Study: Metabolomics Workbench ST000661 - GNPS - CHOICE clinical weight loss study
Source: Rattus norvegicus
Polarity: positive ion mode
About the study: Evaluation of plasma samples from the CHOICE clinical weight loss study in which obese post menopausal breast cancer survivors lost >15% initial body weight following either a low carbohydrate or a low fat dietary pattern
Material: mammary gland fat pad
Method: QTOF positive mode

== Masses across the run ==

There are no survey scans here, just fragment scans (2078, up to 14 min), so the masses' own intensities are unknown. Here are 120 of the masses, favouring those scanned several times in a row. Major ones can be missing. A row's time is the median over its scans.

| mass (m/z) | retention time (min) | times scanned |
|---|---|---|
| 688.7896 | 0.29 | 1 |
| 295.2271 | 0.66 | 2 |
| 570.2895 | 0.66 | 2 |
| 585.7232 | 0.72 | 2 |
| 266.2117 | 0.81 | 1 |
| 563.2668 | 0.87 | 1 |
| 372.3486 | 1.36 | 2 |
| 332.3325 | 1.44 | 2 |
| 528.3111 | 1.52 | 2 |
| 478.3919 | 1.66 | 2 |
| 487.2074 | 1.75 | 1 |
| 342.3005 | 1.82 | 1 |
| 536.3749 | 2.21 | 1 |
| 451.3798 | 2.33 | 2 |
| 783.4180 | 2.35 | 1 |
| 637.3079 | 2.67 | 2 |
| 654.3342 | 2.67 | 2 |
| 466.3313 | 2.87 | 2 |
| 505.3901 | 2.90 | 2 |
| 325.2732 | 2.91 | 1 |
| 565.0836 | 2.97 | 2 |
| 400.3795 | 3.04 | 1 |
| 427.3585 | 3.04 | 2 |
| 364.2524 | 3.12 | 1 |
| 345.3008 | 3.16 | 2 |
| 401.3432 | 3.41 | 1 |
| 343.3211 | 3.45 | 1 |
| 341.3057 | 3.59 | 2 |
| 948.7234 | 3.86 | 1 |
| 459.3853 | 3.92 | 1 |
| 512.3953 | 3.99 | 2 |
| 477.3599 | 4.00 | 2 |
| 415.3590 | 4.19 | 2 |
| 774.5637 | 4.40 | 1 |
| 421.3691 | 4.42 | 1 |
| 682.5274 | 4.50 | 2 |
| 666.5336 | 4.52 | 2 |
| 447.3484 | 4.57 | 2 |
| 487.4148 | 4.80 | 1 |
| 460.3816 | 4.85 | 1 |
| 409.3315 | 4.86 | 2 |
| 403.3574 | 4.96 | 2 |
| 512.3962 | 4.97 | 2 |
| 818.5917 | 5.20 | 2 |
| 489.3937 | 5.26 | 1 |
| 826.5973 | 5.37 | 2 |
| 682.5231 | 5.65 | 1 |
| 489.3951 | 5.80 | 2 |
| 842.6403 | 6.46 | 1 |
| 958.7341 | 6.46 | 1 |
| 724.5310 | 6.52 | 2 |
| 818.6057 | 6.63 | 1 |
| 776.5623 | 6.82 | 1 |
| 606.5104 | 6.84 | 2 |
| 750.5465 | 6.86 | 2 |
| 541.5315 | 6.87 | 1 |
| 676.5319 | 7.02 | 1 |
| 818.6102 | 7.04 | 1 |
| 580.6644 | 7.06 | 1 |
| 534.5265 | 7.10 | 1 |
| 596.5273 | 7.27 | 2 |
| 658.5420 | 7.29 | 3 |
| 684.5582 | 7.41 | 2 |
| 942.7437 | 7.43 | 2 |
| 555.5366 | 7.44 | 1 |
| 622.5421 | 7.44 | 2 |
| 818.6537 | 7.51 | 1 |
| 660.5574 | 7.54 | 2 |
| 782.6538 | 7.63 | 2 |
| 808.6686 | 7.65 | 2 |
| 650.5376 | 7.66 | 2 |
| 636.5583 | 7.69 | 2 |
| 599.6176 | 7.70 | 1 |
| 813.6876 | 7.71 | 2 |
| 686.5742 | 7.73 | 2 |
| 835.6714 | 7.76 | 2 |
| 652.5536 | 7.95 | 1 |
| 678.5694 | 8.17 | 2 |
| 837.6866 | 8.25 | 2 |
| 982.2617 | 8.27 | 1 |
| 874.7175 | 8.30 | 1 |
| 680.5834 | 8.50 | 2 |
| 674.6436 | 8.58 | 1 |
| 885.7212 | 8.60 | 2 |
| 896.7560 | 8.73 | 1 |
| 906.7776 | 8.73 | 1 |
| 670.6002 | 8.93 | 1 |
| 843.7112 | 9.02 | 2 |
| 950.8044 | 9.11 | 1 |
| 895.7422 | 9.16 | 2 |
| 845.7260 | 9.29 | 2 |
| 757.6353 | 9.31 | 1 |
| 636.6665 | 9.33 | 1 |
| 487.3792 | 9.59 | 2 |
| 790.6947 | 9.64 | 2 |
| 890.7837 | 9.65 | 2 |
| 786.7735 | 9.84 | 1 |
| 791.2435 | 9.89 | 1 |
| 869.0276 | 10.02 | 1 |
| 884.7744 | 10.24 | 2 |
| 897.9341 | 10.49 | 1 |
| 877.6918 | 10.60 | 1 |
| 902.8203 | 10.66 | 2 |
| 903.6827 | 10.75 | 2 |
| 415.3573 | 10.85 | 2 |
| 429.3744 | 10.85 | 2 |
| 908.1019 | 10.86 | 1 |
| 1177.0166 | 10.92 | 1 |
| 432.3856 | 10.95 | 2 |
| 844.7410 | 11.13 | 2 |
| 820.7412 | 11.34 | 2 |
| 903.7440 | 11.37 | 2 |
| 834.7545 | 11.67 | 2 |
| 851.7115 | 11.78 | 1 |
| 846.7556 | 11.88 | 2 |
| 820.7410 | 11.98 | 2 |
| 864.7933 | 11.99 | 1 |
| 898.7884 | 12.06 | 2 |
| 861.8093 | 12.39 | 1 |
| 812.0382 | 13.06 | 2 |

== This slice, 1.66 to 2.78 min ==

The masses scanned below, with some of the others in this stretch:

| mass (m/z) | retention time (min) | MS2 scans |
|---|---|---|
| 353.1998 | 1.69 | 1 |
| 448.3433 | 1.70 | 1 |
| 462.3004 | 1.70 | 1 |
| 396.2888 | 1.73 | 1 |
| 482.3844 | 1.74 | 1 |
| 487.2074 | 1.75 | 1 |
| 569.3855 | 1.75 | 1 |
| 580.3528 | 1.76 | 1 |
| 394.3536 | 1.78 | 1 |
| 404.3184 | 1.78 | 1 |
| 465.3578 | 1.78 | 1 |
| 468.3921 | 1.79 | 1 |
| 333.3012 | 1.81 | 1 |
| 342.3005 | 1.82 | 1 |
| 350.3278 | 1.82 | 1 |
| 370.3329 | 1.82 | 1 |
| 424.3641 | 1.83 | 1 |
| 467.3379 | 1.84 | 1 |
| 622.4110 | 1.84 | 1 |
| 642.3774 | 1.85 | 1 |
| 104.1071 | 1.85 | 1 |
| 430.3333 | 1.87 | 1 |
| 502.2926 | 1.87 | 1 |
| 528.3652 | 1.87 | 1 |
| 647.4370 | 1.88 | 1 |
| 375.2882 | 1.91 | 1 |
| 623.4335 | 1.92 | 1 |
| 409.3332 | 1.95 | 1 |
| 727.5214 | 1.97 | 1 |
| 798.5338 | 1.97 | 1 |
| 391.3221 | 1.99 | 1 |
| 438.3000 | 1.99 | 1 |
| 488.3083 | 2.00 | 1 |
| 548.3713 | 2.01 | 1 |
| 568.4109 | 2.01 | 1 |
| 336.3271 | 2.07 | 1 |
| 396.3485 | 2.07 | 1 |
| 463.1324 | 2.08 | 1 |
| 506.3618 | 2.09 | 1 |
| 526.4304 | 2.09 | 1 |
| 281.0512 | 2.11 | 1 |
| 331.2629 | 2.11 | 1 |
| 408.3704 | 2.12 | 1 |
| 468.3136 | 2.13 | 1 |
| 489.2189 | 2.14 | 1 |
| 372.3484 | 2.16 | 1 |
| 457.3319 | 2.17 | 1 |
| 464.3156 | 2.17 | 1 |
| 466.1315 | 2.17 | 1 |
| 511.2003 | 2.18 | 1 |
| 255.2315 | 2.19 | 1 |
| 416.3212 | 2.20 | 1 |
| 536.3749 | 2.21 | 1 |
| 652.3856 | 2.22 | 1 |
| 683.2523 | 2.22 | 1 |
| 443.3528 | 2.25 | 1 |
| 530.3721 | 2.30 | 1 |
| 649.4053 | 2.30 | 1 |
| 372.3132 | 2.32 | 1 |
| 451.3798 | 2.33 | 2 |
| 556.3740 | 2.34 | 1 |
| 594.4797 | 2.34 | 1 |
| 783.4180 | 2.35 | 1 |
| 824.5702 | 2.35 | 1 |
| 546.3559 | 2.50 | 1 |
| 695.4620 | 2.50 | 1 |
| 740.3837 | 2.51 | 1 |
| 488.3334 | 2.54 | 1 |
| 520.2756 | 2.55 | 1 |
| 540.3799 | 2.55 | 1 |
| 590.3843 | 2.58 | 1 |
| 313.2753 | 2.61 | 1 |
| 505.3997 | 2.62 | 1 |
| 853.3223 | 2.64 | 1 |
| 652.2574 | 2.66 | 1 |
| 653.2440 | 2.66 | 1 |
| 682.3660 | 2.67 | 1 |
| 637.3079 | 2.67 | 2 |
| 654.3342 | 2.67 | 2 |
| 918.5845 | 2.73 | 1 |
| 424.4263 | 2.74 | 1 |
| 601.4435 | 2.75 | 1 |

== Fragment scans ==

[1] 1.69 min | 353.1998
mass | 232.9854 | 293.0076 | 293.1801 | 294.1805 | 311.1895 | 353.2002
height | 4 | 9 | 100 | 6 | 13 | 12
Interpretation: Neutral losses: C2H2O to 311.1895. Candidate ion formulas, none certain: C16H33O6S+, score 0.09.

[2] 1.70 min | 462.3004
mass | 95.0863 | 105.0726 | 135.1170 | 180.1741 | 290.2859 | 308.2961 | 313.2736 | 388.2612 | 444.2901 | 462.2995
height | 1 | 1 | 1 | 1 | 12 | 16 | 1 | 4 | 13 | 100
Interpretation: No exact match. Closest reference: LPE O-18:2 ([M+H]+ 464.3136), shifted by -2.0157 (-H2). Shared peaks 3, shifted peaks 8. Likely C23H44NO6P, observed as [M+H]+. The scaffold is a hypothesis.
Peak assignments:
- m/z 95.0863 C7H11+
- m/z 135.1170 C10H15+
- m/z 290.2859 C20H36N+
- m/z 308.2961 C20H38NO+
- m/z 462.2995 precursor

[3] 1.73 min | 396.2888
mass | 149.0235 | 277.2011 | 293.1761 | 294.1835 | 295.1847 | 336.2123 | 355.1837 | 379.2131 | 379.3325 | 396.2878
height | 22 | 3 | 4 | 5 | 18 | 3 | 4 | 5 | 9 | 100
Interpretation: Unknown.

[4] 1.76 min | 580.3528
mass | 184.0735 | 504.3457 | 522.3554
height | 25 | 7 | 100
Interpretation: Candidate ion formulas, none certain: C28H56NO7P2+, score 0.42.

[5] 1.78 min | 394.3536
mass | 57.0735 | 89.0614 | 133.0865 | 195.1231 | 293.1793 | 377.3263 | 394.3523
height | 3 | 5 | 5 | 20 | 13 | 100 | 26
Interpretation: Likely formula C21H44O5 ([M+NH4]+, ion C21H48NO5+).
Peak assignments:
- m/z 195.1231 C8H19O5+
- m/z 377.3263 C21H45O5+ (NH3 lost)
- m/z 394.3523 precursor
Possible structures for C21H44O5 [M+NH4]+ (probability):
- 2-[2-[2-(2-tridecoxyethoxy)ethoxy]ethoxy]ethanol, CCCCCCCCCCCCCOCCOCCOCCOCCO (25%)
- 2-[2-[2-[2-(11-methyldodecoxy)ethoxy]ethoxy]ethoxy]ethanol, CC(C)CCCCCCCCCCOCCOCCOCCOCCO (3%)
- none of these (72%)

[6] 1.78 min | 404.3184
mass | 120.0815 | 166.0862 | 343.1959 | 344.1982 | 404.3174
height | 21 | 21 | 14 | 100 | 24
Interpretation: Tentative composition C25H42NO3+. Some main peaks are unassigned, so the spectrum may be mixed.

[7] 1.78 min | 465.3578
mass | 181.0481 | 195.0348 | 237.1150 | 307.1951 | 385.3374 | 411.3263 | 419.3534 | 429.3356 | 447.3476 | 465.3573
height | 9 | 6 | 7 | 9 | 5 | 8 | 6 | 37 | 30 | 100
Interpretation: Tentative composition C28H49O5+.
Peak assignments:
- m/z 411.3263 C28H43O2+ (3 H2O lost)
- m/z 419.3534 C27H47O3+ (CH2O2 lost)
- m/z 429.3356 C28H45O3+ (2 H2O lost)
- m/z 447.3476 C28H47O4+ (H2O lost)
- m/z 465.3573 precursor

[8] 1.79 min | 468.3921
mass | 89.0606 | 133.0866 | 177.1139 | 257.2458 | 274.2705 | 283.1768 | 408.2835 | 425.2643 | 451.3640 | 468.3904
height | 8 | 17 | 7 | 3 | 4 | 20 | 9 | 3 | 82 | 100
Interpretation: Tentatively Hexaethylene glycol monododecyl ether, CCCCCCCCCCCCOCCOCCOCCOCCOCCOCCO or a related isomer (C24H50O7, [M+NH4]+). Likely class: Organooxygen compounds.
Peak assignments:
- m/z 283.1768 C12H27O7+
- m/z 451.3640 C24H51O7+ (NH3 lost)
- m/z 468.3904 precursor

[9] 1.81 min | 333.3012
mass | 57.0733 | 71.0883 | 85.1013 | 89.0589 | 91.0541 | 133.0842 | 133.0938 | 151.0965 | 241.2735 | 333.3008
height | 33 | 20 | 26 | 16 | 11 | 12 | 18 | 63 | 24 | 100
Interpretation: The ion is C19H41O4+. A better scan would help confirm this.

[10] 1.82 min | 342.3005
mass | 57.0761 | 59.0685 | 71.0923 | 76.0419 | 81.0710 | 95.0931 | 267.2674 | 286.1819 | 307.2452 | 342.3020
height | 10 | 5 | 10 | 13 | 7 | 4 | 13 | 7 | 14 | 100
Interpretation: Tentative composition C20H40NO3+.

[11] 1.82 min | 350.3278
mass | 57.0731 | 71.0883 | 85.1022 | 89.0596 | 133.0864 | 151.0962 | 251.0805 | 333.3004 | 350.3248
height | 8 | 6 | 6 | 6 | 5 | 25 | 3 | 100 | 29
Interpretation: Tentatively 2-[2-(2-tridecoxyethoxy)ethoxy]ethanol, CCCCCCCCCCCCCOCCOCCOCCO or a related isomer (C19H40O4, [M+NH4]+).
Peak assignments:
- m/z 85.1022 C6H13+
- m/z 151.0962 C6H15O4+
- m/z 333.3004 C19H41O4+ (NH3 lost)
- m/z 350.3248 precursor
Possible structures for C19H40O4 [M+NH4]+ (probability):
- 2-[2-(2-tridecoxyethoxy)ethoxy]ethanol, CCCCCCCCCCCCCOCCOCCOCCO (35%)
- 2-[2-[2-(11-methyldodecoxy)ethoxy]ethoxy]ethanol, CC(C)CCCCCCCCCCOCCOCCOCCO (5%)
- none of these (60%)

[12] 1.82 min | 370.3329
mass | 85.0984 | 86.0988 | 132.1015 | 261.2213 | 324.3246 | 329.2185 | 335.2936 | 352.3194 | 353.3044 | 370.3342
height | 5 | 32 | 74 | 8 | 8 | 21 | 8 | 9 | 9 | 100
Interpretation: Likely formula C22H43NO3 ([M+H]+, ion C22H44NO3+). A better scan would help confirm this.
Peak assignments:
- m/z 132.1015 C6H14NO2+
- m/z 335.2936 C22H39O2+ (H2O + NH3 lost)
- m/z 353.3044 C22H41O3+ (NH3 lost)
- m/z 370.3342 precursor
Possible structures for C22H43NO3 [M+H]+ (probability):
- Leu-C16:0, CCCCCCCCCCCCCCCC(=O)NC(CC(C)C)C(=O)O (23%)
- N-Palmitoyl isoleucine, CCCCCCCCCCCCCCCC(=O)NC(C(=O)O)C(C)CC (5%)
- none of these (72%)

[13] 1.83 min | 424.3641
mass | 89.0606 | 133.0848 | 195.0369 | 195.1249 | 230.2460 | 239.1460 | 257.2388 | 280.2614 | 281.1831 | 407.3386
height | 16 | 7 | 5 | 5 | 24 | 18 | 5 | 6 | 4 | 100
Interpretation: [M+NH4]+ of C22H46O6; probably Laureth-5, CCCCCCCCCCCCOCCOCCOCCOCCOCCO or a near isomer. Likely class: Organooxygen compounds. A better scan would help confirm this.
Peak assignments:
- m/z 407.3386 C22H47O6+ (NH3 lost)

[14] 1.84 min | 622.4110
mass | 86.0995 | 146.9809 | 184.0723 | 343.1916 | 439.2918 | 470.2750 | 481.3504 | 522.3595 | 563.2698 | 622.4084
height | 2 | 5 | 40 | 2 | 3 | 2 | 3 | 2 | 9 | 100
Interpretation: Likely formula C31H60NO9P ([M+H]+, ion C31H61NO9P+).

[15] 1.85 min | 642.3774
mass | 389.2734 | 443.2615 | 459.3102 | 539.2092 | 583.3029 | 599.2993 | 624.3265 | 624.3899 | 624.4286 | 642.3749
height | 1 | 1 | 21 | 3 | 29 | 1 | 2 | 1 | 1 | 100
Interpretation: Tentative composition C31H58NNaO9P+.
Peak assignments:
- m/z 583.3029 C28H49NaO9P+ (C3H9N lost)
- m/z 642.3749 precursor

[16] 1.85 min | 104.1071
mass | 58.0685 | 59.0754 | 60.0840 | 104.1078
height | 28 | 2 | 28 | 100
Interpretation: The ion is C5H14NO+. A better scan would help confirm this.

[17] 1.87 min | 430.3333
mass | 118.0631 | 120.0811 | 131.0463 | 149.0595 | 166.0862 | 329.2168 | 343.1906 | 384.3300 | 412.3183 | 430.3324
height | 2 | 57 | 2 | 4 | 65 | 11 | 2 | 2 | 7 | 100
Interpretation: Likely formula C27H43NO3 ([M+H]+, ion C27H44NO3+). A better scan would help confirm this.
Peak assignments:
- m/z 120.0811 C8H10N+
- m/z 149.0595 C9H9O2+
- m/z 166.0862 C9H12NO2+
- m/z 430.3324 precursor

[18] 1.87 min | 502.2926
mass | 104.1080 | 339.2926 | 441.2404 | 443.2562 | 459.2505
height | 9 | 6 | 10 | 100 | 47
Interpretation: Likely the lipid LPE 18:1 (C23H46NO7P, [M+Na]+).
Peak assignments:
- m/z 104.1080 C5H14NO+
- m/z 441.2404 C21H39NaO6P+ (C2H7NO lost)
- m/z 459.2505 C21H41NaO7P+ (C2H5N lost)

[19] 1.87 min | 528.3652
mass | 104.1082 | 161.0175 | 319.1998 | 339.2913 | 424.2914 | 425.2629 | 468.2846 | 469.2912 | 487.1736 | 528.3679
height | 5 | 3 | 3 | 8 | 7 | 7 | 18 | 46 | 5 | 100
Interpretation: Neutral losses: C3H9N to 469.2912. By mass alone: 104.1082 C5H14NO+.

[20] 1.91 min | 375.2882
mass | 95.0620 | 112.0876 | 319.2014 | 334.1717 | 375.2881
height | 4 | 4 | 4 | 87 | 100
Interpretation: The ion is C22H40NaO3+. Another ion of the same compound would help confirm this.

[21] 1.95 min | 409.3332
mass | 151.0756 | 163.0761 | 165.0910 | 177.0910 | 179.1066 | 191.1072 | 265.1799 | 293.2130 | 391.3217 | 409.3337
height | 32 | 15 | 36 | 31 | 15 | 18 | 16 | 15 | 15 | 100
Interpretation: Tentative composition C25H45O4+. A better scan would help confirm this.
Peak assignments:
- m/z 151.0756 C9H11O2+
- m/z 163.0761 C10H11O2+
- m/z 165.0910 C10H13O2+
- m/z 177.0910 C11H13O2+
- m/z 179.1066 C11H15O2+
- m/z 191.1072 C12H15O2+
- m/z 265.1799 C16H25O3+
- m/z 293.2130 C18H29O3+
- m/z 391.3217 C25H43O3+ (H2O lost)
- m/z 409.3337 precursor

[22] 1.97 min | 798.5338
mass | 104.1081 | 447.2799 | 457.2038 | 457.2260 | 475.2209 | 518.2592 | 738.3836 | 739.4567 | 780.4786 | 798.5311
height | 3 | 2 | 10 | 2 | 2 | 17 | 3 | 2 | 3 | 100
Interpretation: Neutral losses: C3H9N to 739.4567. By mass alone: 104.1081 C5H14NO+. Commonly read as 104.1081 (choline), though other structures fit.

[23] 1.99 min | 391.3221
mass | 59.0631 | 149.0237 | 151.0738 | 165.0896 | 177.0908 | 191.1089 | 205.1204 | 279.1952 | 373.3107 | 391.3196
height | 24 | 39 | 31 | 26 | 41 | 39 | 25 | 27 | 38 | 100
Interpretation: Tentative composition C25H43O3+.

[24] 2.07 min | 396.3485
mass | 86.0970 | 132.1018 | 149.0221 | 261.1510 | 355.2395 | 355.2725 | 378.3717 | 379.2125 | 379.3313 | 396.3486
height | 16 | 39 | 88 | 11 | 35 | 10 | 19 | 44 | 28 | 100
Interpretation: Tentative composition C24H46NO3+.

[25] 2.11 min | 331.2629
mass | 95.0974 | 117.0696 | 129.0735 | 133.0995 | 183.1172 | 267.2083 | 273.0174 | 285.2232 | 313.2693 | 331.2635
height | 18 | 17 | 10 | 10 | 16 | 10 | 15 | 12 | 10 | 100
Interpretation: Tentative composition C22H35O2+. A better scan would help confirm this.

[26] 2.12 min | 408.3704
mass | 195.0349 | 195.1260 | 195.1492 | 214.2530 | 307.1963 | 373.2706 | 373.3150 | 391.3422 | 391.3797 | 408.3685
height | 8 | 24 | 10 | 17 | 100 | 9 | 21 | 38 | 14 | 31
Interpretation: Tentative composition C22H50NO5+. The call may need more than this one scan.

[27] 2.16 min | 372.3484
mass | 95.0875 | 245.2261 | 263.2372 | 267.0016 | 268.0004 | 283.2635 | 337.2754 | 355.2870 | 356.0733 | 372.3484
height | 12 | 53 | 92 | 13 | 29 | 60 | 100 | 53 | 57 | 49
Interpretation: Unknown.

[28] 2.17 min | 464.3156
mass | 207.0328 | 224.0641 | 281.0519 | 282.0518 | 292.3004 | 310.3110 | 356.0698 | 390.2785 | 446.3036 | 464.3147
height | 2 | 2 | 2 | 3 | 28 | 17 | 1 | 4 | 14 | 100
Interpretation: [M+H]+ of LPE O-18:2, C23H46NO6P.
Peak assignments:
- m/z 292.3004 C20H38N+
- m/z 310.3110 C20H40NO+
- m/z 390.2785 C20H41NO4P+ (C3H6O2 lost)
- m/z 446.3036 C23H45NO5P+ (H2O lost)
- m/z 464.3147 precursor

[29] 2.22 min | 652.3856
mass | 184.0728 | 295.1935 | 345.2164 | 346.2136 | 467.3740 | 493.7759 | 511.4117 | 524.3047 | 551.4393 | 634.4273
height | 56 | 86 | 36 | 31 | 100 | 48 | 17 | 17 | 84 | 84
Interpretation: Tentative composition C31H59NO11P+.
Peak assignments:
- m/z 295.1935 C20H25NO+•
- m/z 346.2136 C17H33NO4P+
- m/z 467.3740 C28H51O5+

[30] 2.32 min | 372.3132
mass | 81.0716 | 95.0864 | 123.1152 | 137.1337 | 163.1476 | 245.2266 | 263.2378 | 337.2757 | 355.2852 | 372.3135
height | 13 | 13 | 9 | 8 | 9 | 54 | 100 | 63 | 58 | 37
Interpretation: [M+NH4]+ of MG 18:2, C21H38O4.
Peak assignments:
- m/z 95.0864 C7H11+
- m/z 137.1337 C10H17+
- m/z 163.1476 C12H19+
- m/z 245.2266 C18H29+
- m/z 263.2378 C18H31O+
- m/z 337.2757 C21H37O3+ (H2O + NH3 lost)
- m/z 355.2852 C21H39O4+ (NH3 lost)
- m/z 372.3135 precursor

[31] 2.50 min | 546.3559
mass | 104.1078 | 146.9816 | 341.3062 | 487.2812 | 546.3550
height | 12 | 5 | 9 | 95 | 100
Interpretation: [M+Na]+ of LPC 18:0, C26H54NO7P; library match, given at the level the spectrum supports.
Peak assignments:
- m/z 104.1078 C5H14NO+
- m/z 146.9816 C2H5NaO4P+
- m/z 341.3062 C21H41O3+
- m/z 487.2812 C23H45NaO7P+ (C3H9N lost)
- m/z 546.3550 precursor

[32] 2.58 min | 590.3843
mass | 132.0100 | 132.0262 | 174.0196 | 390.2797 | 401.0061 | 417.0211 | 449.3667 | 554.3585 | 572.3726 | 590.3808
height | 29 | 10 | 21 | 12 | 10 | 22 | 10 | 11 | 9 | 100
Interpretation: [M+H]+ of PE 25:2, C30H56NO8P (rule-based lipid annotation).
Peak assignments:
- m/z 390.2797 C20H41NO4P+
- m/z 572.3726 C30H55NO7P+ (H2O lost)
- m/z 590.3808 precursor

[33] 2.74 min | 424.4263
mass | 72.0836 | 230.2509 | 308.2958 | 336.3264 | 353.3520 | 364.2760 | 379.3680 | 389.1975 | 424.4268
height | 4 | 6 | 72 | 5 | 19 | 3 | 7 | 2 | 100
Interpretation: Likely formula C26H53N3O ([M+H]+, ion C26H54N3O+).
Peak assignments:
- m/z 308.2958 C20H38NO+
- m/z 336.3264 C22H42NO+ (C4H12N2 lost)
- m/z 353.3520 C22H45N2O+ (C4H9N lost)
- m/z 379.3680 C24H47N2O+ (C2H7N lost)
- m/z 424.4268 precursor

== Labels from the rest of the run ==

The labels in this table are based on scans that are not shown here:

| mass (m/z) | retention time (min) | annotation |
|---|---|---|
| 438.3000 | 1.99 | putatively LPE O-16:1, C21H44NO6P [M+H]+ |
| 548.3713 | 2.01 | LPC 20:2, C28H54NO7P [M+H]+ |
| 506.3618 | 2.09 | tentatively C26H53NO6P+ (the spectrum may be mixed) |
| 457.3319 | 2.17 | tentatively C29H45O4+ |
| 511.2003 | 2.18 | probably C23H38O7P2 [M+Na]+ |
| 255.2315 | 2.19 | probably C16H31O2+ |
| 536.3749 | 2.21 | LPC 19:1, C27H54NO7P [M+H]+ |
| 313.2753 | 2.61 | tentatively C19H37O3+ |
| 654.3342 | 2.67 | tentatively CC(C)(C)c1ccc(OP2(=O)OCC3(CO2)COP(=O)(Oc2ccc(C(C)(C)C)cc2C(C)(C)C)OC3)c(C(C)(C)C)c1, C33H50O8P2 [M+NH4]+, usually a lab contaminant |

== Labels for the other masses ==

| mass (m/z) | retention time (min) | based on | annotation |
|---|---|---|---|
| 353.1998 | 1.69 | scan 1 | unlabelled |
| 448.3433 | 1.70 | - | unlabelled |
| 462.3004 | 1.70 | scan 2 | probably C23H44NO6P [M+H]+ |
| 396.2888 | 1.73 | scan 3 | unlabelled |
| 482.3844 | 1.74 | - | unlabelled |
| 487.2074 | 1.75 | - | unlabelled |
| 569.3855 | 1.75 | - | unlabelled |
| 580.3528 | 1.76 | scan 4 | unlabelled |
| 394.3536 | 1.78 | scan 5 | probably C21H44O5 [M+NH4]+ |
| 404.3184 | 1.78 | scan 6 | tentatively C25H42NO3+ (the spectrum may be mixed) |
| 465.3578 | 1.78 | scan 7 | tentatively C28H49O5+ |
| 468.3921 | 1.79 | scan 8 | tentatively Hexaethylene glycol monododecyl ether or an isomer, C24H50O7 [M+NH4]+, usually a lab contaminant |
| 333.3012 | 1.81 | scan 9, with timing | probably [M+H]+ of the molecule that gives 350.3278 (tentatively 2-[2-(2-tridecoxyethoxy)ethoxy]ethanol or an isomer), usually a lab contaminant |
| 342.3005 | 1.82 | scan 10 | tentatively C20H40NO3+ |
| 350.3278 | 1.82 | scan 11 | tentatively 2-[2-(2-tridecoxyethoxy)ethoxy]ethanol or an isomer, C19H40O4 [M+NH4]+, usually a lab contaminant |
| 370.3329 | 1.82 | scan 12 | probably C22H43NO3 [M+H]+ |
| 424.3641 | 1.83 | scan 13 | likely Laureth-5 or an isomer, C22H46O6 [M+NH4]+, usually a lab contaminant |
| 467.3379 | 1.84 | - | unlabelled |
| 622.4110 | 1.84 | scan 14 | probably C31H60NO9P [M+H]+ |
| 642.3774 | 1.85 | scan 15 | tentatively C31H58NNaO9P+ |
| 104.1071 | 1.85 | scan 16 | probably C5H14NO+ |
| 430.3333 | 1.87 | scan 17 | probably C27H43NO3 [M+H]+ |
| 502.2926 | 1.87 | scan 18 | likely LPE 18:1, C23H46NO7P [M+Na]+ |
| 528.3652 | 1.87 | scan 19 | unlabelled |
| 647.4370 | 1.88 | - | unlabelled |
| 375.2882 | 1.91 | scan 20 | probably C22H40NaO3+ |
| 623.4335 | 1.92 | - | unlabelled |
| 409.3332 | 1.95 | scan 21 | tentatively C25H45O4+ |
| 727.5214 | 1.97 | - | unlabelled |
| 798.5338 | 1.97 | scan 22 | unlabelled |
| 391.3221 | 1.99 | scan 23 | tentatively C25H43O3+ |
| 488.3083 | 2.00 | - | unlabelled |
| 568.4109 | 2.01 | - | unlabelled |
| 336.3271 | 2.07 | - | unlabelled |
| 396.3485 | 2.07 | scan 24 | tentatively C24H46NO3+ |
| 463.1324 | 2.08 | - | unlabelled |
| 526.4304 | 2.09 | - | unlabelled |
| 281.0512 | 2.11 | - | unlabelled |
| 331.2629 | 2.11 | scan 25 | tentatively C22H35O2+ |
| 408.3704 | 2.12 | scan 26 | tentatively C22H50NO5+ |
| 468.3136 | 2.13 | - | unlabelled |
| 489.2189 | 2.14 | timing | probably [M+H]+ of the molecule that gives 511.2003 (C23H38O7P2) |
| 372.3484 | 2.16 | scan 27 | unlabelled |
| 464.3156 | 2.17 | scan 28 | LPE O-18:2, C23H46NO6P [M+H]+ |
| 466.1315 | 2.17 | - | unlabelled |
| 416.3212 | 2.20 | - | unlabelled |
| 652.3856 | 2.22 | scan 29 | tentatively C31H59NO11P+ |
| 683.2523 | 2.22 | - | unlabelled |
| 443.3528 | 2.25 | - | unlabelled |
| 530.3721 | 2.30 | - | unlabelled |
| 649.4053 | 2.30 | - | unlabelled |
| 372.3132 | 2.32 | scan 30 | MG 18:2, C21H38O4 [M+NH4]+ |
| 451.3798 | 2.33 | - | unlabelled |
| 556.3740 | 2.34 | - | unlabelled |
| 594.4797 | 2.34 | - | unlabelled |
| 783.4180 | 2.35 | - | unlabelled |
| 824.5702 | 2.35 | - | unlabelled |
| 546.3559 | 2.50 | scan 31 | putatively LPC 18:0, C26H54NO7P [M+Na]+ |
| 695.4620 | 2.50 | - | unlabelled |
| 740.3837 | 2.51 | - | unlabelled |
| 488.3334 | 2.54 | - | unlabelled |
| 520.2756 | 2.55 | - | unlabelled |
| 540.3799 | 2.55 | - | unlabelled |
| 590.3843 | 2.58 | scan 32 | PE 25:2, C30H56NO8P [M+H]+ |
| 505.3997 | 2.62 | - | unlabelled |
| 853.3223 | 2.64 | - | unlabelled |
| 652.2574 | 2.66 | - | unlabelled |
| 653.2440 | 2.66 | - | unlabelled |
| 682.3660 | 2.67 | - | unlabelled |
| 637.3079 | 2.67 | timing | probably [M+H]+ of the molecule that gives 654.3342 (C33H50O8P2), usually a lab contaminant |
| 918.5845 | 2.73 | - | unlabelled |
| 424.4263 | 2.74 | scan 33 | probably C26H53N3O [M+H]+ |
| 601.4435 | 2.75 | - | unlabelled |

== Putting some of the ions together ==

- At 1.82 min, 2 masses probably come from one molecule, tentatively 2-[2-(2-tridecoxyethoxy)ethoxy]ethanol or an isomer (C19H40O4), usually a lab contaminant: 350.3278 [M+NH4]+ and 333.3012 [M+H]+.
- At 2.18 min, 2 masses probably come from one molecule, C23H38O7P2: 511.2003 [M+Na]+ and 489.2189 [M+H]+.
- At 2.67 min, 2 masses probably come from one molecule, tentatively CC(C)(C)c1ccc(OP2(=O)OCC3(CO2)COP(=O)(Oc2ccc(C(C)(C)C)cc2C(C)(C)C)OC3)c(C(C)(C)C)c1 (C33H50O8P2), usually a lab contaminant: 654.3342 [M+NH4]+ and 637.3079 [M+H]+.